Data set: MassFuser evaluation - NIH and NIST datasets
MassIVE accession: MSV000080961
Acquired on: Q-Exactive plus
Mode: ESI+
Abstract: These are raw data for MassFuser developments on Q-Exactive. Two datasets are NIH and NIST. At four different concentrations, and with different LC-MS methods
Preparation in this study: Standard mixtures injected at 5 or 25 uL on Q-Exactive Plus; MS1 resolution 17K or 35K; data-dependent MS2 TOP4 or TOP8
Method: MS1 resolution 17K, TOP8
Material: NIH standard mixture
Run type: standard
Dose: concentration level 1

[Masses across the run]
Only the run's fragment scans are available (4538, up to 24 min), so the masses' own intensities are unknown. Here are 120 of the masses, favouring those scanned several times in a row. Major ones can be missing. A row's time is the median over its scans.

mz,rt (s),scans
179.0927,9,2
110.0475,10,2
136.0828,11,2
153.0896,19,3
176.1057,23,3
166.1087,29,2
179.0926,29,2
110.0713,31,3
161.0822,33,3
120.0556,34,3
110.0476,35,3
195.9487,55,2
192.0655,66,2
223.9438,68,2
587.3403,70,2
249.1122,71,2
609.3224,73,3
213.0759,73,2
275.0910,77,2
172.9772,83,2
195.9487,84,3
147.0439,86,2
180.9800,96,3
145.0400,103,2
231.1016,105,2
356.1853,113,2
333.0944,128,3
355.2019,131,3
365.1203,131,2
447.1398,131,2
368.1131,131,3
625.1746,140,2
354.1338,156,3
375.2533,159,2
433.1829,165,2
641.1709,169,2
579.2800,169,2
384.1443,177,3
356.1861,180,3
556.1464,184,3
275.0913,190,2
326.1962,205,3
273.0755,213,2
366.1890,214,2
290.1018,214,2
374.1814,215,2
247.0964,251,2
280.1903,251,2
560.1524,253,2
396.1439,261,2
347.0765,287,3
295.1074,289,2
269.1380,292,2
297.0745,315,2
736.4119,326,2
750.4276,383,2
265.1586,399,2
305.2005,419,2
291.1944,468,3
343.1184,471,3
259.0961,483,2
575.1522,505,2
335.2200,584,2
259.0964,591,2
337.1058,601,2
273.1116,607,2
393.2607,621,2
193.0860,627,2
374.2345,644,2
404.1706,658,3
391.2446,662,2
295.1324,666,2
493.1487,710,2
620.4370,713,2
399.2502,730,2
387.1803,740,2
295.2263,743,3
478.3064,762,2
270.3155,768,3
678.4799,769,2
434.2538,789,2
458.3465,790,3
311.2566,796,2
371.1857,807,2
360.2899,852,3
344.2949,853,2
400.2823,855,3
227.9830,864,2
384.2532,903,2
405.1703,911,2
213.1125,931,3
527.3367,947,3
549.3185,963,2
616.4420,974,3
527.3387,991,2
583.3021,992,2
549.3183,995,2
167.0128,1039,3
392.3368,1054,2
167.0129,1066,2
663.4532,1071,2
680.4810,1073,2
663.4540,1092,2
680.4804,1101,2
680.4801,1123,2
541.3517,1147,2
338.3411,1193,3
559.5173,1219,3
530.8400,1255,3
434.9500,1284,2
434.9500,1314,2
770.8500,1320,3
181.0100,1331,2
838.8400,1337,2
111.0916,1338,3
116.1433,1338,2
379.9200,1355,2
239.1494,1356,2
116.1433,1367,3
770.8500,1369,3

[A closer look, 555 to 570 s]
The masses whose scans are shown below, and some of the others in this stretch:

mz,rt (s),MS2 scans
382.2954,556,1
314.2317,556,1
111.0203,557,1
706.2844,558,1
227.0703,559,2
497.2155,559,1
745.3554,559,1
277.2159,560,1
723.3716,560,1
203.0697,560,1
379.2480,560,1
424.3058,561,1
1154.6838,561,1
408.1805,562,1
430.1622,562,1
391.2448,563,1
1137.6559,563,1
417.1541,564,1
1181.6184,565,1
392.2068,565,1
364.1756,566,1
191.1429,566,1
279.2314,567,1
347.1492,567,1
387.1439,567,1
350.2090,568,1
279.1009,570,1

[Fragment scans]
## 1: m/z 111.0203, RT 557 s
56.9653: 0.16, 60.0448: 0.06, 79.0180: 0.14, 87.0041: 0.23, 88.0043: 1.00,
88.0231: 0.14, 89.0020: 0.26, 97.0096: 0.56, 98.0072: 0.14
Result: No formula scored well. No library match.

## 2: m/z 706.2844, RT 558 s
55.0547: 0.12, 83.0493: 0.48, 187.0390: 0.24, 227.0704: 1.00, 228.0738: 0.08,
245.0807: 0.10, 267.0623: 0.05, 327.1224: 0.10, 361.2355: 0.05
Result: [2M+NH4]+ of C19H20O6; a weak lead is Lasepitin, CC=C(C)C(=O)OC1c2c(ccc3ccc(=O)oc23)OC(C)(C)C1O or something close to it. This ion alone may not settle the call.
Annotated peaks:
327.1224: C19H19O5+
245.0807: C14H13O4+
227.0704: C14H11O3+
187.0390: C11H7O3+
83.0493: C5H7O+
55.0547: C4H7+

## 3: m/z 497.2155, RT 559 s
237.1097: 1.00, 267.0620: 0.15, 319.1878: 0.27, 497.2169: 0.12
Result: Ion formula probably C26H34NaO8+.
Possible structures for C26H34O8 [M+Na]+ (probability):
Agrimophol, CCCC(=O)c1c(O)c(CC2(C)C(=O)C(C(=O)C(C)CC)=C(O)C(C)=C2O)c(O)c(C)c1OC 0.42
not listed 0.58
Annotated peaks:
497.2169: C26H34NaO8+ precursor
319.1878: C17H28NaO4+
267.0620: C14H12NaO4+
237.1097: C11H18NaO4+

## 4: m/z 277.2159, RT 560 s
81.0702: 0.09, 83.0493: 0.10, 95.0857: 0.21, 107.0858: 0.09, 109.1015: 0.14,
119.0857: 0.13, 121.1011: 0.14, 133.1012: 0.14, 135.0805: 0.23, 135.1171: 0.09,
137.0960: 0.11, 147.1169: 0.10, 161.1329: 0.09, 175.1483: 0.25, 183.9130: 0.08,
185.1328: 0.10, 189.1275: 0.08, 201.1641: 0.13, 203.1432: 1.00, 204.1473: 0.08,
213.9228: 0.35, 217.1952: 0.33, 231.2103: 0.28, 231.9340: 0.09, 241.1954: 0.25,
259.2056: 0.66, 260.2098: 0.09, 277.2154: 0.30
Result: Composition C18H29O2+; not identified further.
Annotated peaks:
277.2154: C18H29O2+ precursor
259.2056: C18H27O+
241.1954: C18H25+
231.2103: C17H27+
217.1952: C16H25+
203.1432: C14H19O+
201.1641: C15H21+
189.1275: C13H17O+
175.1483: C13H19+
161.1329: C12H17+
147.1169: C11H15+
137.0960: C9H13O+
135.1171: C10H15+
135.0805: C9H11O+
133.1012: C10H13+
121.1011: C9H13+
119.0857: C9H11+
109.1015: C8H13+
107.0858: C8H11+
95.0857: C7H11+
83.0493: C5H7O+
81.0702: C6H9+

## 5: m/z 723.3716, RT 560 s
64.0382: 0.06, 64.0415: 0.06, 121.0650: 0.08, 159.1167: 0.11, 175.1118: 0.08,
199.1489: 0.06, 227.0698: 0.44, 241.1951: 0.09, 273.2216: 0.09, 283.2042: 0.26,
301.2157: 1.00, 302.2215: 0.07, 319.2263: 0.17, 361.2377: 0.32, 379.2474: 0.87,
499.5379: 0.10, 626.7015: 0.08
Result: By mass alone: 159.1167 C12H15+, 121.0650 C8H9O+. Formula candidates: C39H56NaO11+, score 0.46. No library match.

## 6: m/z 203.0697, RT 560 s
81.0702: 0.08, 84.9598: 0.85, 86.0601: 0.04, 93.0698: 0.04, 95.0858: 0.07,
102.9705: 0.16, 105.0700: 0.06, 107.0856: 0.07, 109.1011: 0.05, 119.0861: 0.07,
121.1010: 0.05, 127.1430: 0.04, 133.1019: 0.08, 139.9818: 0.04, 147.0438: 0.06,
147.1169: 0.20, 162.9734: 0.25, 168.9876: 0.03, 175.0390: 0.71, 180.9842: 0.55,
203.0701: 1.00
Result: Ion formula probably C12H11O3+. May be an in-source fragment.

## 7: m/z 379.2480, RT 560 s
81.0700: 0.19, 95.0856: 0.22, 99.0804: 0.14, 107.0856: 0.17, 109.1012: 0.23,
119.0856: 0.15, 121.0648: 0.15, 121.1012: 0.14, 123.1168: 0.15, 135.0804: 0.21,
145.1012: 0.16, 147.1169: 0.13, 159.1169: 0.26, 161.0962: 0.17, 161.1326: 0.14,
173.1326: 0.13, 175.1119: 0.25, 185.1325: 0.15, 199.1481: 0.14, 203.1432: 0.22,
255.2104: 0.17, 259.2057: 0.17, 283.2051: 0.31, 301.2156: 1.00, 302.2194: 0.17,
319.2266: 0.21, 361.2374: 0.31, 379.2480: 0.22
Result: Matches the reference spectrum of 5-[5-(acetyloxymethyl)-1,2,4a-trimethyl-7-oxo-3,4,8,8a-tetrahydro-2H-naphthalen-1-yl]-3-methylpentanoic acid. Formula C22H34O5, ion [M+H]+, structure C(C)(=O)OCC1=CC(=O)CC2C1(C)CCC(C)C2(C)CCC(C)CC(=O)O.
Annotated peaks:
379.2480: C22H35O5+ precursor
361.2374: C22H33O4+
319.2266: C20H31O3+
301.2156: C20H29O2+
283.2051: C20H27O+
259.2057: C18H27O+
255.2104: C19H27+
203.1432: C14H19O+
199.1481: C15H19+
185.1325: C14H17+
175.1119: C12H15O+
173.1326: C13H17+
161.1326: C12H17+
161.0962: C11H13O+
159.1169: C12H15+
147.1169: C11H15+
145.1012: C11H13+
135.0804: C9H11O+
123.1168: C9H15+
121.1012: C9H13+
121.0648: C8H9O+
119.0856: C9H11+
109.1012: C8H13+
107.0856: C8H11+
99.0804: C6H11O+
95.0856: C7H11+
81.0700: C6H9+

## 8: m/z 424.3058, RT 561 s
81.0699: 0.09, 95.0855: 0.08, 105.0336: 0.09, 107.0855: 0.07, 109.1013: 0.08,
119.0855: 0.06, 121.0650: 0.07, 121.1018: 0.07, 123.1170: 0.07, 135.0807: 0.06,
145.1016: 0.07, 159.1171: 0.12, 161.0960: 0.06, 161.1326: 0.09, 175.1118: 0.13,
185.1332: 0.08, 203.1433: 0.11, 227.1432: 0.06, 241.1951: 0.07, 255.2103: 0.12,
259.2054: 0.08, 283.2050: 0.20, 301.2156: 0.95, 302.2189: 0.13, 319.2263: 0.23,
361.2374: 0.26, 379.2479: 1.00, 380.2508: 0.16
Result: Composition C24H42NO5+; not identified further.
Annotated peaks:
379.2479: C22H35O5+
361.2374: C22H33O4+
319.2263: C20H31O3+
259.2054: C18H27O+
227.1432: C16H19O+
203.1433: C14H19O+
185.1332: C14H17+
175.1118: C12H15O+
161.1326: C12H17+
161.0960: C11H13O+
159.1171: C12H15+
145.1016: C11H13+
135.0807: C9H11O+
123.1170: C9H15+
121.1018: C9H13+
121.0650: C8H9O+
119.0855: C9H11+
109.1013: C8H13+
107.0855: C8H11+
105.0336: C7H5O+
95.0855: C7H11+
81.0699: C6H9+

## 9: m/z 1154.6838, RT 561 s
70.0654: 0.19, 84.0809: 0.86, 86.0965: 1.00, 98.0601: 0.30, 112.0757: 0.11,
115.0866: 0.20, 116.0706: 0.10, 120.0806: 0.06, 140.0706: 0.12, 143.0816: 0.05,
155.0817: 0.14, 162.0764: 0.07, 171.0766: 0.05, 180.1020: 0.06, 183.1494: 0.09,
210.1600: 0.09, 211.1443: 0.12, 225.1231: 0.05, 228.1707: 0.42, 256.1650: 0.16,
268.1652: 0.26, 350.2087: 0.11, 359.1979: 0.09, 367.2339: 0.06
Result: [M+NH4]+ of C57H88N10O14; a weak lead is CCC(C)C1NC(=O)C(CCC(N)=O)N(C)C(=O)C(C(C)C)N(C)C(=O)CNC(=O)C2CCCN2C(=O)C(Cc2ccccc2)NC(=O)C(C(C)CC)OC(=O)C(CCC(=O)O)N(C)C(=O)C(C(C)C)NC(=O)C2CCCCN2C1=O or something close to it.
Annotated peaks:
268.1652: C13H22N3O3+
256.1650: C12H22N3O3+
228.1707: C11H22N3O2+
225.1231: C11H17N2O3+
211.1443: C11H19N2O2+
210.1600: C11H20N3O+
183.1494: C10H19N2O+
180.1020: C10H14NO2+
171.0766: C7H11N2O3+
162.0764: C6H12NO4+
155.0817: C7H11N2O2+
143.0816: C6H11N2O2+
140.0706: C7H10NO2+
120.0806: C8H10N+
116.0706: C5H10NO2+
115.0866: C5H11N2O+
112.0757: C6H10NO+
98.0601: C5H8NO+
86.0965: C5H12N+
84.0809: C5H10N+
70.0654: C4H8N+

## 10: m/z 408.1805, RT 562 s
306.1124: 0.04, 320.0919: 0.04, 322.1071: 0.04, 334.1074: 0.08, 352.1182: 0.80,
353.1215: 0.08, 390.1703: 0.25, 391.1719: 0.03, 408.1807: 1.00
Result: C24H26NO5+; most likely C24H25NO5 as [M+H]+. No structure assigned.
Annotated peaks:
408.1807: C24H26NO5+ precursor
390.1703: C24H24NO4+
352.1182: C20H18NO5+
334.1074: C20H16NO4+
322.1071: C19H16NO4+
320.0919: C19H14NO4+
306.1124: C19H16NO3+

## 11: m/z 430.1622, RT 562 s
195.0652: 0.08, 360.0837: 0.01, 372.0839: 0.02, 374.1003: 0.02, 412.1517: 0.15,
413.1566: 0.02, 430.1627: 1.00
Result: Elutes with scan 10, and together they fit one molecule, C24H25NO5, as [M+H]+ there and [M+Na]+ here. That would make the ion C24H25NNaO5+.
Annotated peaks:
430.1627: C24H25NNaO5+ precursor
412.1517: C24H23NNaO4+
374.1003: C20H17NNaO5+
372.0839: C20H15NNaO5+
360.0837: C19H15NNaO5+
195.0652: C10H11O4+

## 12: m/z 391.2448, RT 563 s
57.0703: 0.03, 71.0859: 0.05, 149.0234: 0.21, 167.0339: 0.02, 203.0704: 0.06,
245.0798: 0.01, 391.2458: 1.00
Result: By mass alone: 71.0859 C5H11+, 57.0703 C4H9+. No formula scored well. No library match.

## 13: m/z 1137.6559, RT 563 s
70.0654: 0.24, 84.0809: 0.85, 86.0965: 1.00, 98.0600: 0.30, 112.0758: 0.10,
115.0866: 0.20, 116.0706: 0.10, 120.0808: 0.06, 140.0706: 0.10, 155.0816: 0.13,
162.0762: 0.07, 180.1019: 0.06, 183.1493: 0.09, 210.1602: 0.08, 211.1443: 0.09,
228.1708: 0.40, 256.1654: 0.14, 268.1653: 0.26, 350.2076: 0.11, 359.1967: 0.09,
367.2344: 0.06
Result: Appears at about the same time as scan 9, and together they fit one molecule, C57H88N10O14, as [M+NH4]+ there and [M+H]+ here. [M+H]+ of C57H88N10O14; a weak lead is CCC(C)C1NC(=O)C(CCC(N)=O)N(C)C(=O)C(C(C)C)N(C)C(=O)CNC(=O)C2CCCN2C(=O)C(Cc2ccccc2)NC(=O)C(C(C)CC)OC(=O)C(CCC(=O)O)N(C)C(=O)C(C(C)C)NC(=O)C2CCCCN2C1=O or something close to it.
Annotated peaks:
268.1653: C13H22N3O3+
256.1654: C12H22N3O3+
228.1708: C11H22N3O2+
211.1443: C11H19N2O2+
210.1602: C11H20N3O+
183.1493: C10H19N2O+
180.1019: C10H14NO2+
162.0762: C6H12NO4+
155.0816: C7H11N2O2+
140.0706: C7H10NO2+
120.0808: C8H10N+
116.0706: C5H10NO2+
115.0866: C5H11N2O+
112.0758: C6H10NO+
98.0600: C5H8NO+
86.0965: C5H12N+
84.0809: C5H10N+
70.0654: C4H8N+

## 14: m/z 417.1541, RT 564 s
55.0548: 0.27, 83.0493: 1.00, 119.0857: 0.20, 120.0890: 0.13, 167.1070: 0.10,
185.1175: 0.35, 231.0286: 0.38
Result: C22H25O8+; most likely C22H24O8 as [M+H]+. No structure assigned. Class: Coumarins and derivatives.
Possible structures for C22H24O8 [M+H]+ (probability):
7H-Furo[3,2-g][1]benzopyran, 2-butenoic acid deriv., CC=C(C)C(=O)OC(COc1c2ccoc2c(OC)c2oc(=O)ccc12)C(C)(C)O 0.21
CC=C(C)C(=O)OC(COc1c2occc2c(OC)c2ccc(=O)oc12)C(C)(C)O 0.06
not listed 0.73
Annotated peaks:
231.0286: C12H7O5+
185.1175: C10H17O3+
167.1070: C10H15O2+
119.0857: C9H11+
83.0493: C5H7O+
55.0548: C4H7+

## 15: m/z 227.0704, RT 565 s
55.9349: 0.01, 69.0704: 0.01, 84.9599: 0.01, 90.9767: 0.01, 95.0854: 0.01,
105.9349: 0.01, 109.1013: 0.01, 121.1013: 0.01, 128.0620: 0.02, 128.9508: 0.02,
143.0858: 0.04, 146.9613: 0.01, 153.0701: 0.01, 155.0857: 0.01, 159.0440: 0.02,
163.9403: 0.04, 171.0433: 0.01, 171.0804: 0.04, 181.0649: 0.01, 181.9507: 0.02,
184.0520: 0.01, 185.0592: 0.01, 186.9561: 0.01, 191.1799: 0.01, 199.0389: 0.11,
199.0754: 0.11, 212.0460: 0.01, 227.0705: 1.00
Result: Ion formula probably C14H11O3+.
Annotated peaks:
227.0705: C14H11O3+ precursor
199.0754: C13H11O2+
199.0389: C12H7O3+
185.0592: C12H9O2+
184.0520: C12H8O2+•
181.0649: C13H9O+
171.0804: C12H11O+
171.0433: C11H7O2+
159.0440: C10H7O2+
155.0857: C12H11+
153.0701: C12H9+
143.0858: C11H11+
128.0620: C10H8+•

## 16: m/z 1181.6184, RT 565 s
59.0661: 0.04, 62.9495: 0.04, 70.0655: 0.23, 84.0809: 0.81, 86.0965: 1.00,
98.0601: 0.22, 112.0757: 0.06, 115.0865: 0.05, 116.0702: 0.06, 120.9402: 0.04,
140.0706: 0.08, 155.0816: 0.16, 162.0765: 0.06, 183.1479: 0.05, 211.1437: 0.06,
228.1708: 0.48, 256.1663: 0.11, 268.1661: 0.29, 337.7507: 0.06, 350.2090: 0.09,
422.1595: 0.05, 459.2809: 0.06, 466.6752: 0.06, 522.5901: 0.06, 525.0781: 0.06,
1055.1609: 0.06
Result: Appears at about the same time as scan 9, and together they fit one molecule, C57H88N10O14, as [M+NH4]+ there and [M+2Na-H]+ here. Without that clue: By mass alone: 155.0816 C7H11N2O2+, 140.0706 C7H10NO2+, 116.0702 C5H10NO2+, 115.0865 C5H11N2O+, 112.0757 C6H10NO+, 98.0601 C5H8NO+, 86.0965 C5H12N+, 84.0809 C5H10N+, 70.0655 C4H8N+. No formula scored well. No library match.

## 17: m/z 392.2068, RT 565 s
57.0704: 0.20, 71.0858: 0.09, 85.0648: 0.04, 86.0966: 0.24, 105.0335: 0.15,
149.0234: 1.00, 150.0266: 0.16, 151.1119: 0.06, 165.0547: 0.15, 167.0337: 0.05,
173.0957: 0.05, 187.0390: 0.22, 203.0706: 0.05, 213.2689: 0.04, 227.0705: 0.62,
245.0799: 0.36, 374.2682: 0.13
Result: Composition C21H30NO6+; not identified further.
Annotated peaks:
245.0799: C14H13O4+
203.0706: C12H11O3+
187.0390: C11H7O3+
173.0957: C12H13O+
167.0337: C8H7O4+
165.0547: C9H9O3+
151.1119: C10H15O+
149.0234: C8H5O3+
105.0335: C7H5O+
85.0648: C5H9O+
71.0858: C5H11+
57.0704: C4H9+

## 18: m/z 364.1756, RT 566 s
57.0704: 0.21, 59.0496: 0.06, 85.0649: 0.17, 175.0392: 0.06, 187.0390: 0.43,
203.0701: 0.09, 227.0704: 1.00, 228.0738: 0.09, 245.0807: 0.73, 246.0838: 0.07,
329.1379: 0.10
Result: C19H26NO6+; most likely C19H22O6 as [M+NH4]+. No structure assigned.
Possible structures for C19H22O6 [M+NH4]+ (probability):
CC(C)CC(=O)OC1C(O)c2c(ccc3ccc(=O)oc23)OC1(C)C 0.48
CC(C)CC(=O)OC1c2c(ccc3ccc(=O)oc23)OC(C)(C)C1O 0.09
not listed 0.43
Annotated peaks:
329.1379: C19H21O5+
245.0807: C14H13O4+
203.0701: C12H11O3+
187.0390: C11H7O3+
175.0392: C10H7O3+
85.0649: C5H9O+
59.0496: C3H7O+
57.0704: C4H9+

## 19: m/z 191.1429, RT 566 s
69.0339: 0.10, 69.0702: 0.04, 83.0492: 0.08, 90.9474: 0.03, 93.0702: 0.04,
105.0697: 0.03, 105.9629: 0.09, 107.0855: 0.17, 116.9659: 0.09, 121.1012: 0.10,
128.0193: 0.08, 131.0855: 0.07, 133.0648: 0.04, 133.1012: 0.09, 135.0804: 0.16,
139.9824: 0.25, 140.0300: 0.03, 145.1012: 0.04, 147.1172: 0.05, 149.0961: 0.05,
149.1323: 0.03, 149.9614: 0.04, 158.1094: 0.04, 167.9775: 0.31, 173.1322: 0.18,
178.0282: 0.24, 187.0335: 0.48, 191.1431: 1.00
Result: Ion formula probably C13H19O+.

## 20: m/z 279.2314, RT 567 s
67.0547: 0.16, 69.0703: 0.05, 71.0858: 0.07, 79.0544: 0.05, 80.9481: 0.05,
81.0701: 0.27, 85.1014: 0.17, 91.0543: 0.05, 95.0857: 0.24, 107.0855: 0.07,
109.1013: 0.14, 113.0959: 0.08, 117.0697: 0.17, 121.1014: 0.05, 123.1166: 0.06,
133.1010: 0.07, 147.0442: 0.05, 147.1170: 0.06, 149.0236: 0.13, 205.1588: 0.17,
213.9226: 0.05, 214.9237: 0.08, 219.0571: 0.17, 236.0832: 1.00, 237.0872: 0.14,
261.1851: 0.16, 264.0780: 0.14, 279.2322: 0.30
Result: Composition C18H31O2+; not identified further.

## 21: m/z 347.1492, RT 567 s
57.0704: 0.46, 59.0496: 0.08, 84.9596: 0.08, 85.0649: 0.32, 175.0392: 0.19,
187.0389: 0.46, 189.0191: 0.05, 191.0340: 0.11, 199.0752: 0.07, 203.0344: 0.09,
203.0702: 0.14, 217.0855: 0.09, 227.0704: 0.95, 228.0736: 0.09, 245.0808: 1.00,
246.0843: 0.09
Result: Elutes with scan 18, and together they fit one molecule, C19H22O6, as [M+NH4]+ there and [M+H]+ here. So this ion is probably C19H23O6+.
Annotated peaks:
245.0808: C14H13O4+
227.0704: C14H11O3+
217.0855: C13H13O3+
203.0702: C12H11O3+
203.0344: C11H7O4+
199.0752: C13H11O2+
191.0340: C10H7O4+
187.0389: C11H7O3+
175.0392: C10H7O3+
85.0649: C5H9O+
59.0496: C3H7O+
57.0704: C4H9+

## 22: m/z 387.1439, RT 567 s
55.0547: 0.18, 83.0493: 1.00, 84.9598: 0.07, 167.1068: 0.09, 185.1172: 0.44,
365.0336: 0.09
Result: C21H23O7+; most likely C21H22O7 as [M+H]+. No structure assigned.
Possible structures for C21H22O7 [M+H]+ (probability):
CC=C(C)C(=O)OC(COc1c2ccoc2cc2oc(=O)ccc12)C(C)(C)O 0.29
CC=C(C)C(=O)OC(C)(C)C(O)COc1c2ccoc2cc2oc(=O)ccc12 (in silico) 0.03
not listed 0.68
Annotated peaks:
185.1172: C10H17O3+
167.1068: C10H15O2+
83.0493: C5H7O+
55.0547: C4H7+

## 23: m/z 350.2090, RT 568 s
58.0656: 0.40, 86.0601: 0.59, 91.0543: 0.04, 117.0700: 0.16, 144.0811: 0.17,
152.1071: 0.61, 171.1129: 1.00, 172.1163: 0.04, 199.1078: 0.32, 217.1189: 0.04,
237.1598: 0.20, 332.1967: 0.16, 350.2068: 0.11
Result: C18H28N3O4+; most likely C18H27N3O4 as [M+H]+. No structure assigned.
Annotated peaks:
350.2068: C18H28N3O4+ precursor
332.1967: C18H26N3O3+
237.1598: C13H21N2O2+
217.1189: C9H17N2O4+
199.1078: C9H15N2O3+
171.1129: C8H15N2O2+
152.1071: C9H14NO+
144.0811: C10H10N+
117.0700: C9H9+
91.0543: C7H7+
86.0601: C4H8NO+
58.0656: C3H8N+

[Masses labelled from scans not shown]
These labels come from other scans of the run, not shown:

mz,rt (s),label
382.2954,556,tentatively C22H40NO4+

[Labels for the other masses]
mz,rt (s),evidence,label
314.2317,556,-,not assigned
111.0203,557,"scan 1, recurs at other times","not assigned (perhaps background, or a peak's tail)"
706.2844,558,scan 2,"tentatively Lasepitin or an isomer, C19H20O6 [2M+NH4]+"
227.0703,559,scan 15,tentatively C14H11O3+
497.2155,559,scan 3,tentatively C26H34NaO8+
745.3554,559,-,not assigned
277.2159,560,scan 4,C18H29O2+
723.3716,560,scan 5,not assigned
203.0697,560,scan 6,tentatively C12H11O3+
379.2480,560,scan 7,"putatively 5-[5-(acetyloxymethyl)-1,2,4a-trimethyl-7-oxo-3,4,8,8a-tetrahydro-2H-naphthalen-1-yl]-3-methylpentanoic acid, C22H34O5 [M+H]+"
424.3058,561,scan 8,C24H42NO5+
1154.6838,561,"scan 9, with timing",probably [M+NH4]+ of the molecule that gives 1137.6559 (C57H88N10O14)
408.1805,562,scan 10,probably C24H25NO5 [M+H]+
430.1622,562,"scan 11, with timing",probably [M+Na]+ of the molecule that gives 408.1805 (C24H25NO5)
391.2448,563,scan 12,not assigned
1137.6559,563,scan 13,"tentatively CCC(C)C1NC(=O)C(CCC(N)=O)N(C)C(=O)C(C(C)C)N(C)C(=O)CNC(=O)C2CCCN2C(=O)C(Cc2ccccc2)NC(=O)C(C(C)CC)OC(=O)C(CCC(=O)O)N(C)C(=O)C(C(C)C)NC(=O)C2CCCCN2C1=O or an isomer, C57H88N10O14 [M+H]+"
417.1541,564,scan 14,probably C22H24O8 [M+H]+
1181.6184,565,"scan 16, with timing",probably [M+2Na-H]+ of the molecule that gives 1137.6559 (C57H88N10O14)
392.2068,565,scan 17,C21H30NO6+
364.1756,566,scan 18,probably C19H22O6 [M+NH4]+
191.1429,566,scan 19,tentatively C13H19O+
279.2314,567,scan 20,probably C18H31O2+
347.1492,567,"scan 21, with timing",probably [M+H]+ of the molecule that gives 364.1756 (C19H22O6)
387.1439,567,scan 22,probably C21H22O7 [M+H]+
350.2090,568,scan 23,probably C18H27N3O4 [M+H]+
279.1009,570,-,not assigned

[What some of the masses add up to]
- At 562 s, 2 masses probably come from one molecule, C24H25NO5: 408.1805 [M+H]+ and 430.1622 [M+Na]+.
- At 563 s, 3 masses probably come from one molecule, tentatively CCC(C)C1NC(=O)C(CCC(N)=O)N(C)C(=O)C(C(C)C)N(C)C(=O)CNC(=O)C2CCCN2C(=O)C(Cc2ccccc2)NC(=O)C(C(C)CC)OC(=O)C(CCC(=O)O)N(C)C(=O)C(C(C)C)NC(=O)C2CCCCN2C1=O or an isomer (C57H88N10O14): 1137.6559 [M+H]+, 1154.6838 [M+NH4]+ and 1181.6184 [M+2Na-H]+.
- At 566 s, 2 masses probably come from one molecule, C19H22O6: 364.1756 [M+NH4]+ and 347.1492 [M+H]+.